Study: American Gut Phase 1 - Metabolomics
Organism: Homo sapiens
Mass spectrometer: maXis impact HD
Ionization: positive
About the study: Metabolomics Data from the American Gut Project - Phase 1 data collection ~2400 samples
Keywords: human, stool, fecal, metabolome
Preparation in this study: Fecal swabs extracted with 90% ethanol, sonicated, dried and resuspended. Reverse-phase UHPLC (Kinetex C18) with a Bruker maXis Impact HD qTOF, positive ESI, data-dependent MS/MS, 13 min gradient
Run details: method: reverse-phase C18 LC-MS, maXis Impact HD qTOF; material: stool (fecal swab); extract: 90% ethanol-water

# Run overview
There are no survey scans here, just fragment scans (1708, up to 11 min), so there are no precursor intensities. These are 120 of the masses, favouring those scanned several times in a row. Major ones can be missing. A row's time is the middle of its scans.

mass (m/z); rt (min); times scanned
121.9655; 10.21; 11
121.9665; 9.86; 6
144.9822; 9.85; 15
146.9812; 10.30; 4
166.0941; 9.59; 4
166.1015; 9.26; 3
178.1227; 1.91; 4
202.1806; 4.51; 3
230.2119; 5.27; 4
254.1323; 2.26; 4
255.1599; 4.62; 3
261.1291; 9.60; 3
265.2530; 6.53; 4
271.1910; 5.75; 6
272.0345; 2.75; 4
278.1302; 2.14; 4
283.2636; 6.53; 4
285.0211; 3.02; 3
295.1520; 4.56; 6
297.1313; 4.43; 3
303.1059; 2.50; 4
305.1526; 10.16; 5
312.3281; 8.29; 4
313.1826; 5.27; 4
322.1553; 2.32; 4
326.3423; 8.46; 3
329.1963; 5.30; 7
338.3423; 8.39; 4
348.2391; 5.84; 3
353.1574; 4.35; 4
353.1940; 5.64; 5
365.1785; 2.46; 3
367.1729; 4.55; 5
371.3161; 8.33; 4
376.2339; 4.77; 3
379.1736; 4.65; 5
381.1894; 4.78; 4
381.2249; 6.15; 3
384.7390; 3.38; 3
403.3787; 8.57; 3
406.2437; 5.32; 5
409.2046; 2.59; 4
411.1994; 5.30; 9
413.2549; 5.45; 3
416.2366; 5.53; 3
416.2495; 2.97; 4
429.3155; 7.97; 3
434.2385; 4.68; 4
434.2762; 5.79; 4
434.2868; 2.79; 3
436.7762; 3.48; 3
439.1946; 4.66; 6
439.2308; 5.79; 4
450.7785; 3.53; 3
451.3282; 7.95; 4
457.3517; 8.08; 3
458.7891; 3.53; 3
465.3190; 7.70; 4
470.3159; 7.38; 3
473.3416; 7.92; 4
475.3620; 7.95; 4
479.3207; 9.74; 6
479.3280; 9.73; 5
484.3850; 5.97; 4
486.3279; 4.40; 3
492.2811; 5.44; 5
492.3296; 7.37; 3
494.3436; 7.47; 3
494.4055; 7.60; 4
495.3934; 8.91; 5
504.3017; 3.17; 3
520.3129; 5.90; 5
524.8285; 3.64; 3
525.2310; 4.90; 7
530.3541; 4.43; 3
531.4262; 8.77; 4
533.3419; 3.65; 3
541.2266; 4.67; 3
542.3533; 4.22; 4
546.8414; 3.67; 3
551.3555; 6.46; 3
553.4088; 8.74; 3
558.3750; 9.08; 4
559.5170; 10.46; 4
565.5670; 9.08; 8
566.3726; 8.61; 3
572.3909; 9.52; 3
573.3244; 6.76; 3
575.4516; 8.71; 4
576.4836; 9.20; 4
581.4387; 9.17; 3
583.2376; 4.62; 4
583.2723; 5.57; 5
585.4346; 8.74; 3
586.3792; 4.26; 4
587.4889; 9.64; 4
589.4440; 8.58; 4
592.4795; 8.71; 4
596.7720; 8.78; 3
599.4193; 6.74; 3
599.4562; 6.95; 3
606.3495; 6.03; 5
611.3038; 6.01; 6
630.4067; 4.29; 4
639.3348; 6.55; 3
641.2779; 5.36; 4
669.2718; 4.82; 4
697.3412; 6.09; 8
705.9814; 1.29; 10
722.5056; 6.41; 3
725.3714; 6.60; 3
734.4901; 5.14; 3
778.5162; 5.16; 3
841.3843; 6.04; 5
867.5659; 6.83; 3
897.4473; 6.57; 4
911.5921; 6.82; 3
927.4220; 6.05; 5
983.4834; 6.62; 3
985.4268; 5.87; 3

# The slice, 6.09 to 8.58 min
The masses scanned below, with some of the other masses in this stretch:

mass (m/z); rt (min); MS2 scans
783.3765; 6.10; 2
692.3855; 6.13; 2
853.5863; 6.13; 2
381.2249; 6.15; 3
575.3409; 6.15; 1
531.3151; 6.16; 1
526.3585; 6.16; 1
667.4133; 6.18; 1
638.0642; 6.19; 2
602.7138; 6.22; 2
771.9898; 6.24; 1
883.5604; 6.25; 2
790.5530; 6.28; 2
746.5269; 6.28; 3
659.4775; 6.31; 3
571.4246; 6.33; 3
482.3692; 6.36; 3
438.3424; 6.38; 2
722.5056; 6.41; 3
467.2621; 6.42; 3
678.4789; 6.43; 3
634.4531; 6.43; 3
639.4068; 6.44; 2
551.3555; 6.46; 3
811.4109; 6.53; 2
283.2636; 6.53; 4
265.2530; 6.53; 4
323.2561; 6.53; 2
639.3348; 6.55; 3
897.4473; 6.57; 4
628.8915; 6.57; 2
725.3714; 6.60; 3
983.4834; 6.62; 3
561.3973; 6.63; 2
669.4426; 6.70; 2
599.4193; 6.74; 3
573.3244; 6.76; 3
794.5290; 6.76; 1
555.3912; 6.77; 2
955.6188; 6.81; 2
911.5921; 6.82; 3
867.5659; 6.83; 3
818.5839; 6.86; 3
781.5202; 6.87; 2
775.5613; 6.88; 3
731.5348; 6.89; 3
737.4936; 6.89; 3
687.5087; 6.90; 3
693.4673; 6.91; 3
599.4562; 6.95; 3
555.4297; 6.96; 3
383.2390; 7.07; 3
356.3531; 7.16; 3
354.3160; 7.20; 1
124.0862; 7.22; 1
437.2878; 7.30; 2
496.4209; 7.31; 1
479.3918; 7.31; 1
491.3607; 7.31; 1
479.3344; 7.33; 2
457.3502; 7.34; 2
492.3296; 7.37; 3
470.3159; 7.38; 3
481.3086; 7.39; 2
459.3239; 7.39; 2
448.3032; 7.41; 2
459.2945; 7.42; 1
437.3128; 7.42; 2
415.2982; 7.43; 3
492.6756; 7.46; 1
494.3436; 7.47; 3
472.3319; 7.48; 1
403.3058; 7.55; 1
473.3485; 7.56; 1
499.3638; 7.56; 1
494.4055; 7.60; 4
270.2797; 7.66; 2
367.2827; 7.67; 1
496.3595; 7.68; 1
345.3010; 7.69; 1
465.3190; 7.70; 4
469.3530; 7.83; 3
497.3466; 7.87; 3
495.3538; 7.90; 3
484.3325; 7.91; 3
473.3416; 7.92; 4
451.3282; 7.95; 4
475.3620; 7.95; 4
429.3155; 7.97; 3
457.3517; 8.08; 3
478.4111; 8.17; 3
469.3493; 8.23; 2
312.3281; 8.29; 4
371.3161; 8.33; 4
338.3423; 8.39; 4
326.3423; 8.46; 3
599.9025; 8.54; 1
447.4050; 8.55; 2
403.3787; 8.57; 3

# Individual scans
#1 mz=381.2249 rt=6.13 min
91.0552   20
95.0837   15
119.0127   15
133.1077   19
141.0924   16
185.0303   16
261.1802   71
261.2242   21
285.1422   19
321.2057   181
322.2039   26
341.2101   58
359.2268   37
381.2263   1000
Tentative composition C19H34NaO6+. This scan alone may not settle the call.

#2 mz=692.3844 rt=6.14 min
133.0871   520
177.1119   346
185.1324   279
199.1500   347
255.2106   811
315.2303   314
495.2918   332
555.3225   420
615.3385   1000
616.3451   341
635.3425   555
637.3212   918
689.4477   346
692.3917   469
Tentative composition C33H58NO14+. This scan alone may not settle the call.
Peak assignments: 185.1324 = C14H17+; 255.2106 = C19H27+; 315.2303 = C21H31O2+; 495.2918 = C27H43O8+ (C6H15NO6 lost); 615.3385 = C31H51O12+ (C2H7NO2 lost); 616.3451 = C31H52O12+•; 692.3917 = C33H58NO14+ (precursor)

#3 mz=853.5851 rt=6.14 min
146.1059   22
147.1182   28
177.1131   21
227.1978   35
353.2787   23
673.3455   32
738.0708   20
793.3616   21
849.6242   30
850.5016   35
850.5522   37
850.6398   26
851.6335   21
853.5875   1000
The ion is C42H86NaO15+. This ion alone may not settle the call.

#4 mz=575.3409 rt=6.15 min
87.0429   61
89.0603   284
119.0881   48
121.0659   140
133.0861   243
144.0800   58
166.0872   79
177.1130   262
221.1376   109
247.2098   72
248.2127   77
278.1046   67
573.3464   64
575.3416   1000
By mass alone: 144.0800 C10H10N+, 89.0603 C4H9O2+, 87.0429 C4H7O2+. Commonly read as 89.0603 (polyethylene glycol unit), though other structures fit.

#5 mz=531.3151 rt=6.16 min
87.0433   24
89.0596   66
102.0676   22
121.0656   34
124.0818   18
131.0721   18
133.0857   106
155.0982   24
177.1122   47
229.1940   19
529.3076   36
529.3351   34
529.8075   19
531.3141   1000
Tentative composition C27H47O10+. This scan alone may not settle the call.
Peak assignments: 87.0433 = C4H7O2+; 89.0596 = C4H9O2+; 229.1940 = C17H25+; 531.3141 = C27H47O10+ (precursor)

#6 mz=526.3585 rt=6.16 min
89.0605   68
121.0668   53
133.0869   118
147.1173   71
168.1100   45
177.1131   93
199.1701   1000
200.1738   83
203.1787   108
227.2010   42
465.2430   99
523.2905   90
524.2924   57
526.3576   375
By mass alone: 147.1173 C11H15+, 89.0605 C4H9O2+.

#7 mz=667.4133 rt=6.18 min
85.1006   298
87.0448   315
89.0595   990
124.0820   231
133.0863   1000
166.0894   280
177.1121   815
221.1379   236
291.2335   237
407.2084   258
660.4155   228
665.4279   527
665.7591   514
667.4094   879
By mass alone: 89.0595 C4H9O2+, 87.0448 C4H7O2+, 85.1006 C6H13+. Commonly read as 89.0595 (polyethylene glycol unit), though other structures fit.

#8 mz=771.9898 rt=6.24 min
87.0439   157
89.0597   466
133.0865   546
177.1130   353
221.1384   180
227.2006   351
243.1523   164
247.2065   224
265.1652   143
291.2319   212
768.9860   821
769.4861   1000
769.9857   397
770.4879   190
By mass alone: 89.0597 C4H9O2+, 87.0439 C4H7O2+. Commonly read as 89.0597 (polyethylene glycol unit), though other structures fit.

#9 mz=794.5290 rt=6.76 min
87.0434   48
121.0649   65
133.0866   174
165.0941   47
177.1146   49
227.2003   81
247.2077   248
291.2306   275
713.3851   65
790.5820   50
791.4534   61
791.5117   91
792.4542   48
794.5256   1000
By mass alone: 121.0649 C8H9O+, 87.0434 C4H7O2+.

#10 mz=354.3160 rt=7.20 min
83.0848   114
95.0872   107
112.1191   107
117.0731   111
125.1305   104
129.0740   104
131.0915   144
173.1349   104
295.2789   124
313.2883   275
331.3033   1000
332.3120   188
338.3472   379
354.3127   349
By mass alone: 83.0848 C6H11+.

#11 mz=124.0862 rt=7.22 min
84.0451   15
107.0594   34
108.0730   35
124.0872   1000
The ion is C6H10N3+. This scan alone may not settle the call.

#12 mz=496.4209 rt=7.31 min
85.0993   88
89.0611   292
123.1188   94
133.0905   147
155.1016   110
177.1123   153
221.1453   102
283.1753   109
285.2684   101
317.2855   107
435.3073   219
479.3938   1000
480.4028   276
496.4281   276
Ion C26H58NO7+, likely [M+NH4]+ of C26H54O7; structure open.

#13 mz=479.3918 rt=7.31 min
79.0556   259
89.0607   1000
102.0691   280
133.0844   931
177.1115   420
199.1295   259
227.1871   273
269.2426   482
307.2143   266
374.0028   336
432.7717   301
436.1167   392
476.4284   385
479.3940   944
Elutes with scan 12, and together they fit one molecule, C26H54O7, as [M+NH4]+ there and [M+H]+ here. That would make the ion C26H55O7+.

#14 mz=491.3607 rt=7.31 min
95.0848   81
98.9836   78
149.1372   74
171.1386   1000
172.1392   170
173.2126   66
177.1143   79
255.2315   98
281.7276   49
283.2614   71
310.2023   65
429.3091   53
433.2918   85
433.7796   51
Tentative composition C26H51O8+. This scan alone may not settle the call.
Peak assignments: 95.0848 = C7H11+; 171.1386 = C10H19O2+; 255.2315 = C16H31O2+; 283.2614 = C18H35O2+
Possible structures for C26H50O8 [M+H]+ (probability): CCCCCCCCCCCCCCCC(=O)OCCOCCOCCOCCOCC(=O)O, p=9%; CCCCC(CC)C(=O)OCCOCCOCCOCCOCCOC(=O)C(CC)CCCC, p=3%; CCCCCCCC(=O)OCCOCCOCCOCCOCCOC(=O)CCCCCCC, p=3%; none of these, p=85%

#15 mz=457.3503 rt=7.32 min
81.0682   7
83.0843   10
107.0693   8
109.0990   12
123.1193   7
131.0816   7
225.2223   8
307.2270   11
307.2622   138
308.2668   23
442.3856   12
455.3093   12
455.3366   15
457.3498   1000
Tentative composition C26H49O6+. This scan alone may not settle the call.
Peak assignments: 107.0693 = C4H11O3+; 307.2622 = C20H35O2+ (C6H14O4 lost); 457.3498 = C26H49O6+ (precursor)

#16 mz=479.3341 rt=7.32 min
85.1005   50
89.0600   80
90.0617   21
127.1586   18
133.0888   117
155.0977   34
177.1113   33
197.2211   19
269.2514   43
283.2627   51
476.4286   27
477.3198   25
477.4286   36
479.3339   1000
Tentative composition C28H47O6+. This scan alone may not settle the call.

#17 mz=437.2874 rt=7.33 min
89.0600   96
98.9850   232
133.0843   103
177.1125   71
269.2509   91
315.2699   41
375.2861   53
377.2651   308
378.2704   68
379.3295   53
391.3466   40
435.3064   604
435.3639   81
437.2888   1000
Tentative composition C23H42NaO6+. This scan alone may not settle the call.

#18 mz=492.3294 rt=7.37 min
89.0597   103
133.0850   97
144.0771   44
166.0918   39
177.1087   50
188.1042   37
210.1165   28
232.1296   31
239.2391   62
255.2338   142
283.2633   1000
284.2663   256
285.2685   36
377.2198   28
Tentative composition C28H46NO6+. This scan alone may not settle the call.
Peak assignments: 283.2633 = C18H35O2+

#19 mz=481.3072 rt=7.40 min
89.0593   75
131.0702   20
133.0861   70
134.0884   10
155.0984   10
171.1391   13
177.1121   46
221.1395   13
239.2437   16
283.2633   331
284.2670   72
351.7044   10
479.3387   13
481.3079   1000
By mass alone: 131.0702 C6H11O3+, 89.0593 C4H9O2+. Commonly read as 89.0593 (polyethylene glycol unit), though other structures fit.

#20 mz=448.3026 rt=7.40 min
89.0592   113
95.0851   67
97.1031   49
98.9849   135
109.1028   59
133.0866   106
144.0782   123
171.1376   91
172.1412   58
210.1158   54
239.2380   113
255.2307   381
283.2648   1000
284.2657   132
Tentative composition C26H42NO5+. This scan alone may not settle the call.

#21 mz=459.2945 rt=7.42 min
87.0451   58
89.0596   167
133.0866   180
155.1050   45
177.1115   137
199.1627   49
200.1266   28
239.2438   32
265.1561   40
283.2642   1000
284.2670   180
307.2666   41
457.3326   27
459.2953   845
Tentative composition C24H43O8+. This scan alone may not settle the call.
Peak assignments: 89.0596 = C4H9O2+; 283.2642 = C18H35O2+ (C6H8O6 lost); 459.2953 = C24H43O8+ (precursor)

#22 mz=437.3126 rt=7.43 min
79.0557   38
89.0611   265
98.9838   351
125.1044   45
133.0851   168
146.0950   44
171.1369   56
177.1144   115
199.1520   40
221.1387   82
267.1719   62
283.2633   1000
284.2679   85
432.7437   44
Tentative composition C22H45O8+. This scan alone may not settle the call.
Peak assignments: 171.1369 = C10H19O2+; 221.1387 = C10H21O5+; 283.2633 = C18H35O2+ (C4H10O6 lost)

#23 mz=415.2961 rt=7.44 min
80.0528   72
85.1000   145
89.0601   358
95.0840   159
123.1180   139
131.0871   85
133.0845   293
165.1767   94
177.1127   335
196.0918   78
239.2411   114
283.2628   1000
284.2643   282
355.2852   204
By mass alone: 89.0601 C4H9O2+, 85.1000 C6H13+. Commonly read as 89.0601 (polyethylene glycol unit), though other structures fit.

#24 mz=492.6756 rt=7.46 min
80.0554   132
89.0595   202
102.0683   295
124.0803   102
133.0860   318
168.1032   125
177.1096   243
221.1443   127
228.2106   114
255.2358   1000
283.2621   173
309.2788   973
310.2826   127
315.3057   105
By mass alone: 89.0595 C4H9O2+. Commonly read as 89.0595 (polyethylene glycol unit), though other structures fit.

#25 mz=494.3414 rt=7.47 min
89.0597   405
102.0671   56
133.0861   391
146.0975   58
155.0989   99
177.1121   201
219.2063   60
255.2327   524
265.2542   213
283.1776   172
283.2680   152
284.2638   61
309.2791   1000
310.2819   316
Tentative composition C26H49NNaO6+. This scan alone may not settle the call.
Peak assignments: 255.2327 = C16H31O2+; 283.1776 = C15H25NO4+•; 309.2791 = C20H37O2+ (C6H12NNaO4 lost)

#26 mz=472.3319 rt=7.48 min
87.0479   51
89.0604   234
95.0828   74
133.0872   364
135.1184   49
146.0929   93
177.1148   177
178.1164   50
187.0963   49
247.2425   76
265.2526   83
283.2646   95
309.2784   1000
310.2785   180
Losses from the precursor: C6H10O5 to 310.2785. By mass alone: 89.0604 C4H9O2+. Commonly read as 89.0604 (polyethylene glycol unit), though other structures fit.

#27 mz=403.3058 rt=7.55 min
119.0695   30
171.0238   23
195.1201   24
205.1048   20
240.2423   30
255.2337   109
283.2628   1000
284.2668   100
Tentatively 2-[2-(2-hexadecanoyloxyethoxy)ethoxy]acetic acid, CCCCCCCCCCCCCCCC(=O)OCCOCCOCC(=O)O or a related isomer (C22H42O6, [M+H]+).
Peak assignments: 283.2628 = C18H35O2+ (C4H8O4 lost)

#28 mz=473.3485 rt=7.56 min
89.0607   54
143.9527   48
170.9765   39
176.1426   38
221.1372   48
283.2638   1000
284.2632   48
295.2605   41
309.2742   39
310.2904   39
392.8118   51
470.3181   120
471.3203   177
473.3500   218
Tentative composition C26H49O7+. This ion alone may not settle the call.
Peak assignments: 283.2638 = C18H35O2+ (C8H14O5 lost); 473.3500 = C26H49O7+ (precursor)

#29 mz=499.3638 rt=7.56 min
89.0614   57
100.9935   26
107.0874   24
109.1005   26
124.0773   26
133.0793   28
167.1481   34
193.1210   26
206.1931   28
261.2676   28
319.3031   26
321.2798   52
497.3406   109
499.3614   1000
By mass alone: 109.1005 C8H13+.

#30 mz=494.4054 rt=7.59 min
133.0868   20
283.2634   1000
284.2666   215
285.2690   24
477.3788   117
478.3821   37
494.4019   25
The ion is C26H56NO7+. Some main peaks are unassigned, so the spectrum may be mixed.

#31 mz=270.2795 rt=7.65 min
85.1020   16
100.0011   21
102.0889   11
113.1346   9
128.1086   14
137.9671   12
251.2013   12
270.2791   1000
The ion is C17H36NO+. This scan alone may not settle the call.

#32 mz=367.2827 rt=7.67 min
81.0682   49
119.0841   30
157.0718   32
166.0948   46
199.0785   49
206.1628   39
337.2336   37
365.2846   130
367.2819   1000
Tentative composition C20H40NaO4+. This scan alone may not settle the call.

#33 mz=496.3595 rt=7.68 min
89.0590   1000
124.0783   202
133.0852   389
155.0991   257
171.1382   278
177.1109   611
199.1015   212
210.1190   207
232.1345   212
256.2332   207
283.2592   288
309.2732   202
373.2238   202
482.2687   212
Tentative composition C28H50NO6+. This scan alone may not settle the call.

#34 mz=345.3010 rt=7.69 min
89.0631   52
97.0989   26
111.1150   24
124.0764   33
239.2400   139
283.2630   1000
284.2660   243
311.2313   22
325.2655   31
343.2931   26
Tentatively 2-(2-hydroxyethoxy)ethyl hexadecanoate, CCCCCCCCCCCCCCCC(=O)OCCOCCO or a related isomer (C20H40O4, [M+H]+). Likely class: Fatty Acyls. This scan alone may not settle the call.
Peak assignments: 283.2630 = C18H35O2+ (C2H6O2 lost)

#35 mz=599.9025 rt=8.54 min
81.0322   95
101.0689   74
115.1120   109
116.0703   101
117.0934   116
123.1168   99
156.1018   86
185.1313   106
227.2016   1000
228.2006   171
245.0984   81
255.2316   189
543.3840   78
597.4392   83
By mass alone: 156.1018 C8H14NO2+, 123.1168 C9H15+, 116.0703 C5H10NO2+, 115.1120 C7H15O+.

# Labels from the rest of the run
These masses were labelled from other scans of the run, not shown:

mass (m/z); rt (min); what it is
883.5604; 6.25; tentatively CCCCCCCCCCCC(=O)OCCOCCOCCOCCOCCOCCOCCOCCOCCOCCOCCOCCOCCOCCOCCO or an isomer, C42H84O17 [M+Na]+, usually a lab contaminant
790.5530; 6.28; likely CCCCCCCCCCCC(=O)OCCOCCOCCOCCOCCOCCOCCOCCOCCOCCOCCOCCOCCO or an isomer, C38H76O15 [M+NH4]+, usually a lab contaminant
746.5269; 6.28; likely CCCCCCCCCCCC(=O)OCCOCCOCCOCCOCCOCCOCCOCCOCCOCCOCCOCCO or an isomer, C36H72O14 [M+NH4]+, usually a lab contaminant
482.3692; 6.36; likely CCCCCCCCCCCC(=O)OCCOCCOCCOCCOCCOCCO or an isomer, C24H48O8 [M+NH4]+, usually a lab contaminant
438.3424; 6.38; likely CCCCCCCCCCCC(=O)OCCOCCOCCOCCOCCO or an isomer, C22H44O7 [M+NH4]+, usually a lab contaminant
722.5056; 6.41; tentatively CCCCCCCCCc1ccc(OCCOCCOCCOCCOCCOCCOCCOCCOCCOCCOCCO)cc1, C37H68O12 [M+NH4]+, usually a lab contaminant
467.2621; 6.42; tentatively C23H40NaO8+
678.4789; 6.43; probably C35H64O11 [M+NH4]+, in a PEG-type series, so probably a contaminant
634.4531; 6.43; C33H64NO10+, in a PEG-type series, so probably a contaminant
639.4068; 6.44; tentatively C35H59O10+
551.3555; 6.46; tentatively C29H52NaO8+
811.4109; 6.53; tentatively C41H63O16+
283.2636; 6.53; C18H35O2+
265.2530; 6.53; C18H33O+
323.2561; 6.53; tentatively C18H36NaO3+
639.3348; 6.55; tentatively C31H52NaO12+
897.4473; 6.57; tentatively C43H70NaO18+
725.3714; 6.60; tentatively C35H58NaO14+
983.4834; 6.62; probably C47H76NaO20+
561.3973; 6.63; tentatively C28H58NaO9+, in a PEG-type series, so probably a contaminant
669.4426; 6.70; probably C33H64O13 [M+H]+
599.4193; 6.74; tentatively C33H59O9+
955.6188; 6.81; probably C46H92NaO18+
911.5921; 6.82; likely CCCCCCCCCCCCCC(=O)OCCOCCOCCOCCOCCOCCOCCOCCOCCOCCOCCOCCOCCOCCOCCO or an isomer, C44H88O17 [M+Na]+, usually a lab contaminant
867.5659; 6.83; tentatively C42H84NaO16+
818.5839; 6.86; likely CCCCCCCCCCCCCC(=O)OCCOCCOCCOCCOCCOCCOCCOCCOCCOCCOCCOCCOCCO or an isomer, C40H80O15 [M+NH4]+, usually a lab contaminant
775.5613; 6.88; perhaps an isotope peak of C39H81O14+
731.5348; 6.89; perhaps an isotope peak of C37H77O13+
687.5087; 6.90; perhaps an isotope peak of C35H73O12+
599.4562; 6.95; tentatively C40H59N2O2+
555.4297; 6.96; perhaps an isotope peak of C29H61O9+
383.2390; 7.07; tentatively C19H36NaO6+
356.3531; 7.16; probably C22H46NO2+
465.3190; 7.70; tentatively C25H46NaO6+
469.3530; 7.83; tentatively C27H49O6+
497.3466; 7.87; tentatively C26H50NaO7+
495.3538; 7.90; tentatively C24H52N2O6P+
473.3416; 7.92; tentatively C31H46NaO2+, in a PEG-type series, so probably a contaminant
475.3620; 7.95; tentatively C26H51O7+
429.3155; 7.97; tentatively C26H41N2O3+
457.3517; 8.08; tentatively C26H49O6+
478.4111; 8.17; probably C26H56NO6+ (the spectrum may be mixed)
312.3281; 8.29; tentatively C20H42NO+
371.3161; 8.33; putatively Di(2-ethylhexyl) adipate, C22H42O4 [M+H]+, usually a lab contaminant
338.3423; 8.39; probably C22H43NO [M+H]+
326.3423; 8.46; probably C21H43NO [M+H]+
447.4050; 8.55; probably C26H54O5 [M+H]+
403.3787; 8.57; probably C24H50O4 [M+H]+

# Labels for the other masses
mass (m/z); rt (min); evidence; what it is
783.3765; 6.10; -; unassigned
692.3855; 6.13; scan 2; tentatively C33H58NO14+
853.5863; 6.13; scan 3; probably C42H86NaO15+
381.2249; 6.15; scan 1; tentatively C19H34NaO6+
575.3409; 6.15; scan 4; unassigned
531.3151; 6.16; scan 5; tentatively C27H47O10+
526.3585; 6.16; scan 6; unassigned
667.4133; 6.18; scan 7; unassigned
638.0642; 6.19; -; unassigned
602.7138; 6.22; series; probably a PEG-type polymer or detergent, one of a series 44.026 Da apart in neutral mass
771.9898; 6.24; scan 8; unassigned
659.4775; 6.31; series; probably a PEG-type polymer or detergent, one of a series 44.026 Da apart in neutral mass
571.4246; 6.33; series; probably a PEG-type polymer or detergent, one of a series 44.026 Da apart in neutral mass
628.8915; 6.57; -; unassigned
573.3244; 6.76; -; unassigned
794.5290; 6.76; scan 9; unassigned
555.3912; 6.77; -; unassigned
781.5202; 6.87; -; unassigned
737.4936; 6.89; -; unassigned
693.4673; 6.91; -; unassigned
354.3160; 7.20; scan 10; unassigned
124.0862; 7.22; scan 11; probably C6H10N3+
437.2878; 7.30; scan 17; tentatively C23H42NaO6+
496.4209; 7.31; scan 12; probably C26H54O7 [M+NH4]+
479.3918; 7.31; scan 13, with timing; probably [M+H]+ of the molecule that gives 496.4209 (C26H54O7)
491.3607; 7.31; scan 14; tentatively C26H51O8+
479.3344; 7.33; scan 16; tentatively C28H47O6+
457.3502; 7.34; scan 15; tentatively C26H49O6+
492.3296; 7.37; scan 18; tentatively C28H46NO6+
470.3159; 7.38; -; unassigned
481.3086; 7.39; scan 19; unassigned
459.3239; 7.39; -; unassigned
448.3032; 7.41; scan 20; tentatively C26H42NO5+
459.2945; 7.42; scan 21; tentatively C24H43O8+
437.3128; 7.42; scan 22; tentatively C22H45O8+
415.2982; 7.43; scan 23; unassigned
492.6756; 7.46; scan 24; unassigned
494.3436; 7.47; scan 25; tentatively C26H49NNaO6+
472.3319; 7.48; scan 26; unassigned
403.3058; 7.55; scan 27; tentatively 2-[2-(2-hexadecanoyloxyethoxy)ethoxy]acetic acid or an isomer, C22H42O6 [M+H]+, usually a lab contaminant
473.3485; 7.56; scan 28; tentatively C26H49O7+
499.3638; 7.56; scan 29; unassigned
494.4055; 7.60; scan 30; probably C26H56NO7+ (the spectrum may be mixed)
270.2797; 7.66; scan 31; probably C17H36NO+
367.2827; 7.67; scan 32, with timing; probably [M+Na]+ of the molecule that gives 345.3010 (tentatively 2-(2-hydroxyethoxy)ethyl hexadecanoate or an isomer), usually a lab contaminant
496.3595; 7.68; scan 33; tentatively C28H50NO6+
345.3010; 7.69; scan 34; tentatively 2-(2-hydroxyethoxy)ethyl hexadecanoate or an isomer, C20H40O4 [M+H]+, usually a lab contaminant
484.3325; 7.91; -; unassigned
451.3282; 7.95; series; probably a PEG-type polymer or detergent, one of a series 44.026 Da apart in neutral mass
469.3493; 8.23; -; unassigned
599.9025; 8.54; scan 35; unassigned

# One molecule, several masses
- At 7.31 min, 2 masses probably come from one molecule, C26H54O7: 496.4209 [M+NH4]+ and 479.3918 [M+H]+.
- At 7.69 min, 2 masses probably come from one molecule, tentatively 2-(2-hydroxyethoxy)ethyl hexadecanoate or an isomer (C20H40O4), usually a lab contaminant: 345.3010 [M+H]+ and 367.2827 [M+Na]+.